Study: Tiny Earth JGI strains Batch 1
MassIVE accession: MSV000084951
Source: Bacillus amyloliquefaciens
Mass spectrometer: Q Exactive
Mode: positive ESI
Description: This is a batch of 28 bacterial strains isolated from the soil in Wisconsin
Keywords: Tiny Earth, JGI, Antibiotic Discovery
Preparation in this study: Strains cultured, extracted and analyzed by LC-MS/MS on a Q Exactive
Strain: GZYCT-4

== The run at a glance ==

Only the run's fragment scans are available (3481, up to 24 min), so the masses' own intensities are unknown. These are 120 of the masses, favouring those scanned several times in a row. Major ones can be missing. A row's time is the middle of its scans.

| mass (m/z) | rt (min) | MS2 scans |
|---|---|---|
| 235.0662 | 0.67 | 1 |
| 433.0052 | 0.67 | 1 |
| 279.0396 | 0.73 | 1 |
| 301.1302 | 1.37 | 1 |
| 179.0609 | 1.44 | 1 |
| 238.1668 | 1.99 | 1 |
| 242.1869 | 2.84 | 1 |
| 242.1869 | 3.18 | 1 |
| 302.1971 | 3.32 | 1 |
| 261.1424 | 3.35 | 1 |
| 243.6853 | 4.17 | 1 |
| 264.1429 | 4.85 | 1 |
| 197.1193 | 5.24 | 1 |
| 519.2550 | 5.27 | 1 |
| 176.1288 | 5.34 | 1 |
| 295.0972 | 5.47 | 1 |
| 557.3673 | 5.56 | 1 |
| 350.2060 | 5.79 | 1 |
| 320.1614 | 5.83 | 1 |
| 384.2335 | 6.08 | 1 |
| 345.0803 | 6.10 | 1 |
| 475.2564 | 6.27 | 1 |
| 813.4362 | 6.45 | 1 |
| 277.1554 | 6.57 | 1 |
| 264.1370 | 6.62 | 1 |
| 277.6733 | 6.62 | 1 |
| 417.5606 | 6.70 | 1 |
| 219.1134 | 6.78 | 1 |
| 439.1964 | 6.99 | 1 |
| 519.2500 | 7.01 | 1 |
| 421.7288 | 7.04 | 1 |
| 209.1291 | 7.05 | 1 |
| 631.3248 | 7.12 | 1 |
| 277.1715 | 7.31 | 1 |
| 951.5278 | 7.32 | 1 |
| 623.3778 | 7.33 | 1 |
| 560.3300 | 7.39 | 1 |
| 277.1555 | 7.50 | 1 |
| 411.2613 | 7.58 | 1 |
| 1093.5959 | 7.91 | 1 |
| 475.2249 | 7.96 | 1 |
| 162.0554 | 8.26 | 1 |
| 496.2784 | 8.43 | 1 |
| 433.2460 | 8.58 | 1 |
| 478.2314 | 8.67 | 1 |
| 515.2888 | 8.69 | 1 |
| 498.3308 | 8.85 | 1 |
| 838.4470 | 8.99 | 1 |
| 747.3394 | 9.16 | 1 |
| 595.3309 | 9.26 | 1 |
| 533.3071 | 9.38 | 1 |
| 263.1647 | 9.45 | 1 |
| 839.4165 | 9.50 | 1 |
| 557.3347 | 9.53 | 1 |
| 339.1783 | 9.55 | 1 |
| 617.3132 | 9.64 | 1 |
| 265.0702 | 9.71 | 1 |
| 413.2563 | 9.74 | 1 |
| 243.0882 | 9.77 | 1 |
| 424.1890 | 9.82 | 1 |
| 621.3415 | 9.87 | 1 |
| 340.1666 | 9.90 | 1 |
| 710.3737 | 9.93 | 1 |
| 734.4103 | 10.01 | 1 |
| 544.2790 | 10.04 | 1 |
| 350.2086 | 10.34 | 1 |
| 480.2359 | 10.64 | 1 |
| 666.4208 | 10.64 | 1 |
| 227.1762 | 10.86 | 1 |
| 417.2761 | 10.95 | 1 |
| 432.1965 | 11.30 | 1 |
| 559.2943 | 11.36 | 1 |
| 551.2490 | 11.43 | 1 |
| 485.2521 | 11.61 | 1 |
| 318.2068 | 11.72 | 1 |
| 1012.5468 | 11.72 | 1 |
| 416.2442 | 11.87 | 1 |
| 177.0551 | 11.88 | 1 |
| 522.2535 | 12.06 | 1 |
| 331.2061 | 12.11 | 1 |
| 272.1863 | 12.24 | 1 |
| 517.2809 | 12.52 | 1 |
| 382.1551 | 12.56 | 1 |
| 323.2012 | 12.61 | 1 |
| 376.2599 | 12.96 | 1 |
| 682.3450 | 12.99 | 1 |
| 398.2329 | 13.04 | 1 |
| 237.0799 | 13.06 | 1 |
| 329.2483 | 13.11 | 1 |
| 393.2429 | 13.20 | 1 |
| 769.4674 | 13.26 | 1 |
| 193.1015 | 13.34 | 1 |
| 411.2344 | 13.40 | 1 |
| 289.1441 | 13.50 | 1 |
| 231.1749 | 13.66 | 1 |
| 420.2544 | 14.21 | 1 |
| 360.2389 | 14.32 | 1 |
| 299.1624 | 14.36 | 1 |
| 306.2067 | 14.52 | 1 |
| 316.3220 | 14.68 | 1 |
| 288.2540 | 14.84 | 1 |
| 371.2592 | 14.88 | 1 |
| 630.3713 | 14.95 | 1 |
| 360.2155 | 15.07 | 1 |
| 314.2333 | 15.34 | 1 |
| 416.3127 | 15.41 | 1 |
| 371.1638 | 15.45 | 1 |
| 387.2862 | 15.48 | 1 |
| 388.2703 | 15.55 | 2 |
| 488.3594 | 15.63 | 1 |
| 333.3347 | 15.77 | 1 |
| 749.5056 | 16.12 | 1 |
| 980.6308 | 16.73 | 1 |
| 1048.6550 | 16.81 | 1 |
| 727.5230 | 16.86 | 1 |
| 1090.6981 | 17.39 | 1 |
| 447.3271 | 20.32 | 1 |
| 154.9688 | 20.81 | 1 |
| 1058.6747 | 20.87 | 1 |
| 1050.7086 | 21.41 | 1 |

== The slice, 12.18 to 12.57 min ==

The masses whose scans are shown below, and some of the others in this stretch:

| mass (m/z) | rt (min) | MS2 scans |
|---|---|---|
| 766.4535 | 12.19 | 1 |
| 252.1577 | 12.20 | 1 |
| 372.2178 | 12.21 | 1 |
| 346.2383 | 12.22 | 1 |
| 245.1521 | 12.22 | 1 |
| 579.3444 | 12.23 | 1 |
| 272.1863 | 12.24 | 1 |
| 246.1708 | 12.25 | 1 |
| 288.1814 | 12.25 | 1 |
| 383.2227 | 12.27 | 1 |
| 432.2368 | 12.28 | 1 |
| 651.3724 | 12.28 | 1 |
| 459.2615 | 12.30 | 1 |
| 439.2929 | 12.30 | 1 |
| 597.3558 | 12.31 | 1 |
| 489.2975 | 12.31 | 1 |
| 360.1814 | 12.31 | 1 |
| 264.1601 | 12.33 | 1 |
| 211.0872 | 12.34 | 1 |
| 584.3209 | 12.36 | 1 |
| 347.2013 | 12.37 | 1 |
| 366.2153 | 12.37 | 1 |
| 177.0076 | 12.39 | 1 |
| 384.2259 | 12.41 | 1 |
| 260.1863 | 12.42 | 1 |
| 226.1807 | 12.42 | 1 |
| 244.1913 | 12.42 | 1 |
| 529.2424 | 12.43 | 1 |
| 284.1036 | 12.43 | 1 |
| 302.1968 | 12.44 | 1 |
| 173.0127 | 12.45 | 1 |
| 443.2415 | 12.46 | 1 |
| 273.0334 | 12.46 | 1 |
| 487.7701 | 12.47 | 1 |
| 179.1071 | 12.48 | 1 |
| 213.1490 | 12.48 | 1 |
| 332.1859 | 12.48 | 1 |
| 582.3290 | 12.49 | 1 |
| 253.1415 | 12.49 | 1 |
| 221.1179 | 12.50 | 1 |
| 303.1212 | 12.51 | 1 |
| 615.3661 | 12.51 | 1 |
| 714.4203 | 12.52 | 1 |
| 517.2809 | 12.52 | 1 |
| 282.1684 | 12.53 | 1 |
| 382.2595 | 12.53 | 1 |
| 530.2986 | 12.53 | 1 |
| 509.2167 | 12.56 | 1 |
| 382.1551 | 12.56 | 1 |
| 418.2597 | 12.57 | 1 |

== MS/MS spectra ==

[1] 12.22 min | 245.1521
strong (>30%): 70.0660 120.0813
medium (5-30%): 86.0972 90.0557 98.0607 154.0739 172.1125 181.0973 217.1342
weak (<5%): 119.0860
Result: Small ions: 172.1125 C12H14N+, 98.0607 C5H8NO+, 90.0557 C3H8NO2+, 86.0972 C5H12N+.

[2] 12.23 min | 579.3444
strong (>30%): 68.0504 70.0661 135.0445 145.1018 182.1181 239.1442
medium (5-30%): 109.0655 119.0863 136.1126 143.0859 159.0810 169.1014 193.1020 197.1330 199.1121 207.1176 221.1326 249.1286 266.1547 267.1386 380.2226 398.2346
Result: Tentative composition C34H47N2O6+.
Peaks: m/z 68.0504 C4H6N+; m/z 70.0661 C4H8N+; m/z 109.0655 C7H9O+; m/z 119.0863 C9H11+; m/z 135.0445 C8H7O2+; m/z 136.1126 C9H14N+; m/z 143.0859 C11H11+; m/z 145.1018 C11H13+; m/z 159.0810 C11H11O+; m/z 169.1014 C13H13+; m/z 182.1181 C10H16NO2+; m/z 193.1020 C15H13+; m/z 197.1330 C15H17+; m/z 199.1121 C14H15O+; m/z 207.1176 C16H15+; m/z 221.1326 C17H17+; m/z 239.1442 C17H19O+; m/z 249.1286 C18H17O+; m/z 266.1547 C18H20NO+; m/z 267.1386 C18H19O2+; m/z 380.2226 C24H30NO3+ (C10H17NO3 lost); m/z 398.2346 C24H32NO4+ (C10H15NO2 lost)

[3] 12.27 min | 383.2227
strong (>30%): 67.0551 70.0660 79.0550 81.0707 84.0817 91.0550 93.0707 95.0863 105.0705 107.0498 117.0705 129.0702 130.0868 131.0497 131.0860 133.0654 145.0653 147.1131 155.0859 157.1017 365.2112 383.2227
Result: Small ions: 157.1017 C12H13+, 155.0859 C12H11+, 147.1131 C6H15N2O2+, 131.0860 C10H11+, 130.0868 C6H12NO2+, 129.0702 C10H9+, 117.0705 C9H9+, 107.0498 C7H7O+, 105.0705 C8H9+, 95.0863 C7H11+, 93.0707 C7H9+, 91.0550 C7H7+, 81.0707 C6H9+, 79.0550 C6H7+.

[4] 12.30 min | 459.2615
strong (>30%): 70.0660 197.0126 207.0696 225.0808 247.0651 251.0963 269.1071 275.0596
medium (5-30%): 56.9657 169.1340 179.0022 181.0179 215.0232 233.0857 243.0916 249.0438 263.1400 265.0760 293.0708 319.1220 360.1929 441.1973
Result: Ion formula C24H35N4O5+; adduct and structure open. This scan alone may not settle the call.

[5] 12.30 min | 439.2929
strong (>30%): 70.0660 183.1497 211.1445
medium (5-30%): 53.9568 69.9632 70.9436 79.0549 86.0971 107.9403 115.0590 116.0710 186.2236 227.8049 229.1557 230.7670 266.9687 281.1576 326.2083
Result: Likely formula C22H38N4O5 ([M+H]+, ion C22H39N4O5+). Likely class: Polypeptides.
Structure candidates for C22H38N4O5 [M+H]+, most likely first: CC(C)CC(N)C(=O)N1CCCC1C(=O)N1CCCC1C(=O)NC(CC(C)C)C(=O)O 4%; CCC(C)C(NC(=O)C1CCCN1C(=O)C1CCCN1C(=O)C(N)CC(C)C)C(=O)O (in silico) 4%; CCC(C)C(N)C(=O)N1CCCC1C(=O)N1CCCC1C(=O)NC(C(=O)O)C(C)CC (in silico) 3%; CCC(C)C(N)C(=O)N1CCCC1C(=O)N1CCCC1C(=O)NC(CC(C)C)C(=O)O (in silico) 3%; other 86%
Peaks: m/z 70.0660 C4H8N+; m/z 79.0549 C6H7+; m/z 86.0971 C5H12N+; m/z 116.0710 C5H10NO2+; m/z 183.1497 C10H19N2O+; m/z 211.1445 C11H19N2O2+; m/z 229.1557 C11H21N2O3+; m/z 326.2083 C16H28N3O4+ (C6H11NO lost)

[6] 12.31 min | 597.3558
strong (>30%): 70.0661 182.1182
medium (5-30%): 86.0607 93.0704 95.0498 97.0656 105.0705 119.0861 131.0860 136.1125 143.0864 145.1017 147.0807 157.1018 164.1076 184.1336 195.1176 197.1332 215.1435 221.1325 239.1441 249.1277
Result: Tentative composition C34H49N2O7+. This ion alone may not settle the call.
Peaks: m/z 70.0661 C4H8N+; m/z 86.0607 C4H8NO+; m/z 93.0704 C7H9+; m/z 95.0498 C6H7O+; m/z 97.0656 C6H9O+; m/z 105.0705 C8H9+; m/z 119.0861 C9H11+; m/z 131.0860 C10H11+; m/z 136.1125 C9H14N+; m/z 143.0864 C11H11+; m/z 145.1017 C11H13+; m/z 147.0807 C10H11O+; m/z 157.1018 C12H13+; m/z 164.1076 C10H14NO+; m/z 182.1182 C10H16NO2+; m/z 184.1336 C10H18NO2+; m/z 195.1176 C15H15+; m/z 197.1332 C15H17+; m/z 215.1435 C15H19O+; m/z 221.1325 C17H17+; m/z 239.1441 C17H19O+; m/z 249.1277 C18H17O+

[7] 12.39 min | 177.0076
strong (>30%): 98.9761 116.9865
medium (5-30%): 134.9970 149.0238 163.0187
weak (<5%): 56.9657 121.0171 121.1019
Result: Probably not a sample metabolite as such: calcium adduct ion, CaC4H9O5+.

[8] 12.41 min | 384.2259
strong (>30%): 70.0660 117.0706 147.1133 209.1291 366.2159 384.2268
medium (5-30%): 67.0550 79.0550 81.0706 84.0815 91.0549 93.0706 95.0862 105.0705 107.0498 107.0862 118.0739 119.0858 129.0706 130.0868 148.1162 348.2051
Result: Losses from the precursor: H2O to 366.2159, 2 H2O to 348.2051. Small ions: 147.1133 C6H15N2O2+, 130.0868 C6H12NO2+, 129.0706 C10H9+, 119.0858 C9H11+, 117.0706 C9H9+, 107.0862 C8H11+, 107.0498 C7H7O+, 105.0705 C8H9+, 95.0862 C7H11+, 93.0706 C7H9+, 91.0549 C7H7+, 84.0815 C5H10N+, 81.0706 C6H9+.

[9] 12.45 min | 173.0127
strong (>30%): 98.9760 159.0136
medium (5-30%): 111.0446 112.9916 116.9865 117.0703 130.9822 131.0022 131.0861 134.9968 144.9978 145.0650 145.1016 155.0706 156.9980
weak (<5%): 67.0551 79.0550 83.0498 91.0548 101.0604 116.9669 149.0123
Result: Losses from the precursor: C2H2O to 131.0022, C2H4O2 to 112.9916. Small ions: 111.0446 C6H7O2+.

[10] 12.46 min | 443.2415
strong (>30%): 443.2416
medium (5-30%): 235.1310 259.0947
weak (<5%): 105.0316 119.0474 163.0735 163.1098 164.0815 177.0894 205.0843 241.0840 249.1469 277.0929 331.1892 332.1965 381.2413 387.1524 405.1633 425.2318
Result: A weak lead: FA 24:6;O4, C24H36O6, [M+Na]+.
Peaks: m/z 105.0316 C5H6NaO+; m/z 163.0735 C8H12NaO2+; m/z 163.1098 C9H16NaO+; m/z 205.0843 C10H14NaO3+; m/z 235.1310 C12H20NaO3+; m/z 249.1469 C13H22NaO3+ (C11H14O3 lost); m/z 259.0947 C13H16NaO4+ (C11H20O2 lost); m/z 331.1892 C18H28NaO4+ (C6H8O2 lost); m/z 332.1965 C18H29NaO4+•; m/z 425.2318 C24H34NaO5+ (H2O lost); m/z 443.2416 C24H36NaO6+ (precursor)

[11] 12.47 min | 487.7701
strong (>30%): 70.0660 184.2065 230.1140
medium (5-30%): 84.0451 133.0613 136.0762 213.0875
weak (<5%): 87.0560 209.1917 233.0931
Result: Small ions: 136.0762 C8H10NO+, 84.0451 C4H6NO+.

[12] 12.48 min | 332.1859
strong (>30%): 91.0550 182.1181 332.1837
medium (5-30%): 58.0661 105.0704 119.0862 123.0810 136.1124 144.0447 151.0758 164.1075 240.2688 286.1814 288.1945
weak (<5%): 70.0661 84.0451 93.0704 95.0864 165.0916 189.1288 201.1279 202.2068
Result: Candidate ion formulas, none certain: C19H26NO4+ 0.75. If right, neutral C19H25NO4, [M+H]+. If C19H26NO4+: assigned ions: 286.1814 C18H24NO2+, 189.1288 C13H17O+, 182.1181 C10H16NO2+, 165.0916 C10H13O2+, 164.1075 C10H14NO+, 151.0758 C9H11O2+, 144.0447 C9H6NO+, 136.1124 C9H14N+, 123.0810 C8H11O+, 119.0862 C9H11+, 105.0704 C8H9+, 93.0704 C7H9+, 91.0550 C7H7+, 70.0661 C4H8N+, 58.0661 C3H8N+.

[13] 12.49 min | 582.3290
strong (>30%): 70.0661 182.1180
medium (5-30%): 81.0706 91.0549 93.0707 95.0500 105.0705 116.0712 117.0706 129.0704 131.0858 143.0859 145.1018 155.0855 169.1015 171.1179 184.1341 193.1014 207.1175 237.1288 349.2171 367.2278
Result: Tentative composition C30H48NO10+. This scan alone may not settle the call.
Peaks: m/z 81.0706 C6H9+; m/z 91.0549 C7H7+; m/z 93.0707 C7H9+; m/z 95.0500 C6H7O+; m/z 105.0705 C8H9+; m/z 117.0706 C9H9+; m/z 129.0704 C10H9+; m/z 131.0858 C10H11+; m/z 143.0859 C11H11+; m/z 145.1018 C11H13+; m/z 155.0855 C12H11+; m/z 169.1015 C13H13+; m/z 171.1179 C13H15+; m/z 182.1180 C10H16NO2+; m/z 184.1341 C10H18NO2+; m/z 193.1014 C15H13+; m/z 207.1175 C16H15+; m/z 237.1288 C17H17O+

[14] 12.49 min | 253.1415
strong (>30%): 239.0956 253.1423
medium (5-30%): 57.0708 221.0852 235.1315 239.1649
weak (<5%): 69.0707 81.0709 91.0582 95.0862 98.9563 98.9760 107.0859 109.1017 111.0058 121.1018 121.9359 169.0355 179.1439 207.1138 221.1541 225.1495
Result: Tentative composition C12H22NaO4+. This ion alone may not settle the call.

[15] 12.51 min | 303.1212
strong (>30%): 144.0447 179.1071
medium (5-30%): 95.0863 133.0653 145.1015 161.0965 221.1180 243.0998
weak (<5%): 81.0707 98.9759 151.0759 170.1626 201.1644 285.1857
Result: Likely formula C15H20O5 ([M+Na]+, ion C15H20NaO5+).
Structure candidates for C15H20O5 [M+Na]+, most likely first: CCOc1ccc(C(OC(C)=O)C(C)OC(C)=O)cc1 (in silico) 11%; (5-acetyloxy-2-methoxy-3,4,6-trimethylphenyl)methyl acetate, COc1c(C)c(C)c(OC(C)=O)c(C)c1COC(C)=O 8%; 2-(2-acetyloxy-4-ethyl-5-methoxyphenyl)ethyl acetate, CCc1cc(OC(C)=O)c(CCOC(C)=O)cc1OC 4%; (4-acetyl-2,6-diethoxyphenyl)methyl acetate, CCOc1cc(C(C)=O)cc(OCC)c1COC(C)=O 3%; other 74%
Peaks: m/z 81.0707 C6H9+; m/z 95.0863 C7H11+; m/z 133.0653 C9H9O+ (C6H11NaO4 lost); m/z 145.1015 C11H13+ (C4H7NaO5 lost); m/z 151.0759 C9H11O2+ (C6H9NaO3 lost); m/z 161.0965 C11H13O+ (C4H7NaO4 lost); m/z 179.1071 C11H15O2+ (C4H5NaO3 lost); m/z 221.1180 C13H17O3+ (C2H3NaO2 lost); m/z 243.0998 C13H16NaO3+ (C2H4O2 lost)

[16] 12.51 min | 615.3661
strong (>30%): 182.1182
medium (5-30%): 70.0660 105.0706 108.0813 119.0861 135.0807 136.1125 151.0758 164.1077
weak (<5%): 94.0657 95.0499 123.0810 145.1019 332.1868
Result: Small ions: 164.1077 C10H14NO+, 136.1125 C9H14N+, 135.0807 C9H11O+, 119.0861 C9H11+, 108.0813 C7H10N+, 105.0706 C8H9+. Candidate ion formulas, none certain: C34H51N2O8+ 0.32.

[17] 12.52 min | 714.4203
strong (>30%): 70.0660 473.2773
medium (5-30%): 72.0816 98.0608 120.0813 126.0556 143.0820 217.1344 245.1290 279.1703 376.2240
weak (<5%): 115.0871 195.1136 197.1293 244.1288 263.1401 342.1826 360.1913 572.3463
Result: Likely formula C36H55N7O8 ([M+H]+, ion C36H56N7O8+). Likely class: Polypeptides.
Peaks: m/z 70.0660 C4H8N+; m/z 72.0816 C4H10N+; m/z 98.0608 C5H8NO+; m/z 120.0813 C8H10N+; m/z 126.0556 C6H8NO2+; m/z 143.0820 C6H11N2O2+; m/z 217.1344 C13H17N2O+; m/z 245.1290 C14H17N2O2+; m/z 279.1703 C13H21N5O2+•; m/z 376.2240 C20H30N3O4+; m/z 473.2773 C25H37N4O5+; m/z 572.3463 C30H46N5O6+ (C6H10N2O2 lost)

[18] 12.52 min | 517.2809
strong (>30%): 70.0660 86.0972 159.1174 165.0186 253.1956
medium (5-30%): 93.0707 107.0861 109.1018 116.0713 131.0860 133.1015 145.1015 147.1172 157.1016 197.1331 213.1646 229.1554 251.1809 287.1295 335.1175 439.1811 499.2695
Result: Small ions: 159.1174 C12H15+, 157.1016 C12H13+, 147.1172 C11H15+, 145.1015 C11H13+, 133.1015 C10H13+, 131.0860 C10H11+, 116.0713 C5H10NO2+, 109.1018 C8H13+, 107.0861 C8H11+, 93.0707 C7H9+, 86.0972 C5H12N+.

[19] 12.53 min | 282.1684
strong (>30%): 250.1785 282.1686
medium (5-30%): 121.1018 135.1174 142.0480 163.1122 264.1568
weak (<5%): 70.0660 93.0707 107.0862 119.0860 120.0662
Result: Likely formula C13H25NO4 ([M+Na]+, ion C13H25NNaO4+).

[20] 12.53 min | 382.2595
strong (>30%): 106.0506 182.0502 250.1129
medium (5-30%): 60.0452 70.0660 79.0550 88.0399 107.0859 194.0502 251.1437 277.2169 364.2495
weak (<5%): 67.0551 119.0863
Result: Ion formula C21H36NO5+; adduct and structure open. This scan alone may not settle the call. Much of the strong signal is not assigned to this ion.

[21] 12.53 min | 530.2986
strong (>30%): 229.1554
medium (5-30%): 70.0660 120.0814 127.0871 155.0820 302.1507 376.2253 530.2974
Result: Likely formula C27H39N5O6 ([M+H]+, ion C27H40N5O6+). Likely class: Polypeptides.
Structure candidates for C27H39N5O6 [M+H]+, most likely first: CCC(C)C(NC(=O)C1CCCN1C(=O)C(Cc1ccccc1)NC(=O)C1CCCN1C(=O)CN)C(=O)O 49%; CC(C)CC(NC(=O)C1CCCN1C(=O)C(Cc1ccccc1)NC(=O)C1CCCN1C(=O)CN)C(=O)O 21%; other 30%
Peaks: m/z 70.0660 C4H8N+; m/z 120.0814 C8H10N+; m/z 127.0871 C6H11N2O+; m/z 155.0820 C7H11N2O2+; m/z 229.1554 C11H21N2O3+; m/z 302.1507 C16H20N3O3+; m/z 376.2253 C20H30N3O4+ (C7H10N2O2 lost); m/z 530.2974 C27H40N5O6+ (precursor)

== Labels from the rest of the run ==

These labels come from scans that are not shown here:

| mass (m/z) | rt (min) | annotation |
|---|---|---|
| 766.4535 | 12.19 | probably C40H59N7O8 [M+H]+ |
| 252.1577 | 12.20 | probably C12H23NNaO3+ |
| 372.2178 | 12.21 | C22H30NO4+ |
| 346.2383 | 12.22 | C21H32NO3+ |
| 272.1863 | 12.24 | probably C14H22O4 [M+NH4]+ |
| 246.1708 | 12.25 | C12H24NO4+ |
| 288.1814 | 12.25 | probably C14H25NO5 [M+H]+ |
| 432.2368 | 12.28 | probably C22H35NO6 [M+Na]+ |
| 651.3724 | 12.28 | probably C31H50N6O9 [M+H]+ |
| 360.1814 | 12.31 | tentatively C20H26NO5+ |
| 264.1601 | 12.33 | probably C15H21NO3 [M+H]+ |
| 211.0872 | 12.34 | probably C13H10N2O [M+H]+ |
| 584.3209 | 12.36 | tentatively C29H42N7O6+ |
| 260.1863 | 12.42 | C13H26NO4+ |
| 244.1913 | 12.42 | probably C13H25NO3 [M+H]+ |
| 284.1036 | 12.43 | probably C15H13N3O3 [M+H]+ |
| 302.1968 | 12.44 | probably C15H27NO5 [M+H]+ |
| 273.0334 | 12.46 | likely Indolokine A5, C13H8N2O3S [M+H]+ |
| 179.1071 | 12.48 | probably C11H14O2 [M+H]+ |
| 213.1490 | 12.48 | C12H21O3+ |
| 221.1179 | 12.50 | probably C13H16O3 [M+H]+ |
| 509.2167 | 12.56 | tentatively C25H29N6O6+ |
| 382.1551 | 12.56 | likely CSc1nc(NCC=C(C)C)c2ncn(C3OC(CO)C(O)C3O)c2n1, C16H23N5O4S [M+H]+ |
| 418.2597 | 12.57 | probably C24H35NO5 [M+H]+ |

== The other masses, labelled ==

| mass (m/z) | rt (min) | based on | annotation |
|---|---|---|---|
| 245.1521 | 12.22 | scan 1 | unassigned |
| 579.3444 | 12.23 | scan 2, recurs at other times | tentatively C34H47N2O6+ (perhaps background, or a peak's tail) |
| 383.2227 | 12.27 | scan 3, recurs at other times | unassigned (perhaps background, or a peak's tail) |
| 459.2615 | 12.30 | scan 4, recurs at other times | probably C24H35N4O5+ (perhaps background, or a peak's tail) |
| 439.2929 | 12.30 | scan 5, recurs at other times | probably C22H38N4O5 [M+H]+ (perhaps background, or a peak's tail) |
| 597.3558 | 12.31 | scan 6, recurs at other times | tentatively C34H49N2O7+ (perhaps background, or a peak's tail) |
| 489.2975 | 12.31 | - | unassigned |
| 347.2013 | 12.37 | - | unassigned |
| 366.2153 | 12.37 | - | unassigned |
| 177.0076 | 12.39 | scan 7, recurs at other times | probably a calcium adduct ion (perhaps background, or a peak's tail) |
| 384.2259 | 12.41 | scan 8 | unassigned |
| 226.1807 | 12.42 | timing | probably [M+H-H2O]+ of the molecule that gives 244.1913 (C13H25NO3) |
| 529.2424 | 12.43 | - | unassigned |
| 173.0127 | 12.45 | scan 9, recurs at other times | unassigned (perhaps background, or a peak's tail) |
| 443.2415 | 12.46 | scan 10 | tentatively FA 24:6;O4, C24H36O6 [M+Na]+ |
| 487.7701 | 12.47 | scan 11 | unassigned |
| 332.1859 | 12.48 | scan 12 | unassigned |
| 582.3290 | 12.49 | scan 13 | tentatively C30H48NO10+ |
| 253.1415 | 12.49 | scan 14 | tentatively C12H22NaO4+ |
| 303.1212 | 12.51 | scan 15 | probably C15H20O5 [M+Na]+ |
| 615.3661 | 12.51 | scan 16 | unassigned |
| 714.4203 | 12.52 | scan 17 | probably C36H55N7O8 [M+H]+ |
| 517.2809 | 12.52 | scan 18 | unassigned |
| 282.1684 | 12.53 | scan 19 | probably C13H25NO4 [M+Na]+ |
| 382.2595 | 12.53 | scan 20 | probably C21H36NO5+ (the spectrum may be mixed) |
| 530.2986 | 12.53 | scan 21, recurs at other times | probably C27H39N5O6 [M+H]+ (perhaps background, or a peak's tail) |

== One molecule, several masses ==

- At 12.42 min, 2 masses probably come from one molecule, C13H25NO3: 244.1913 [M+H]+ and 226.1807 [M+H-H2O]+.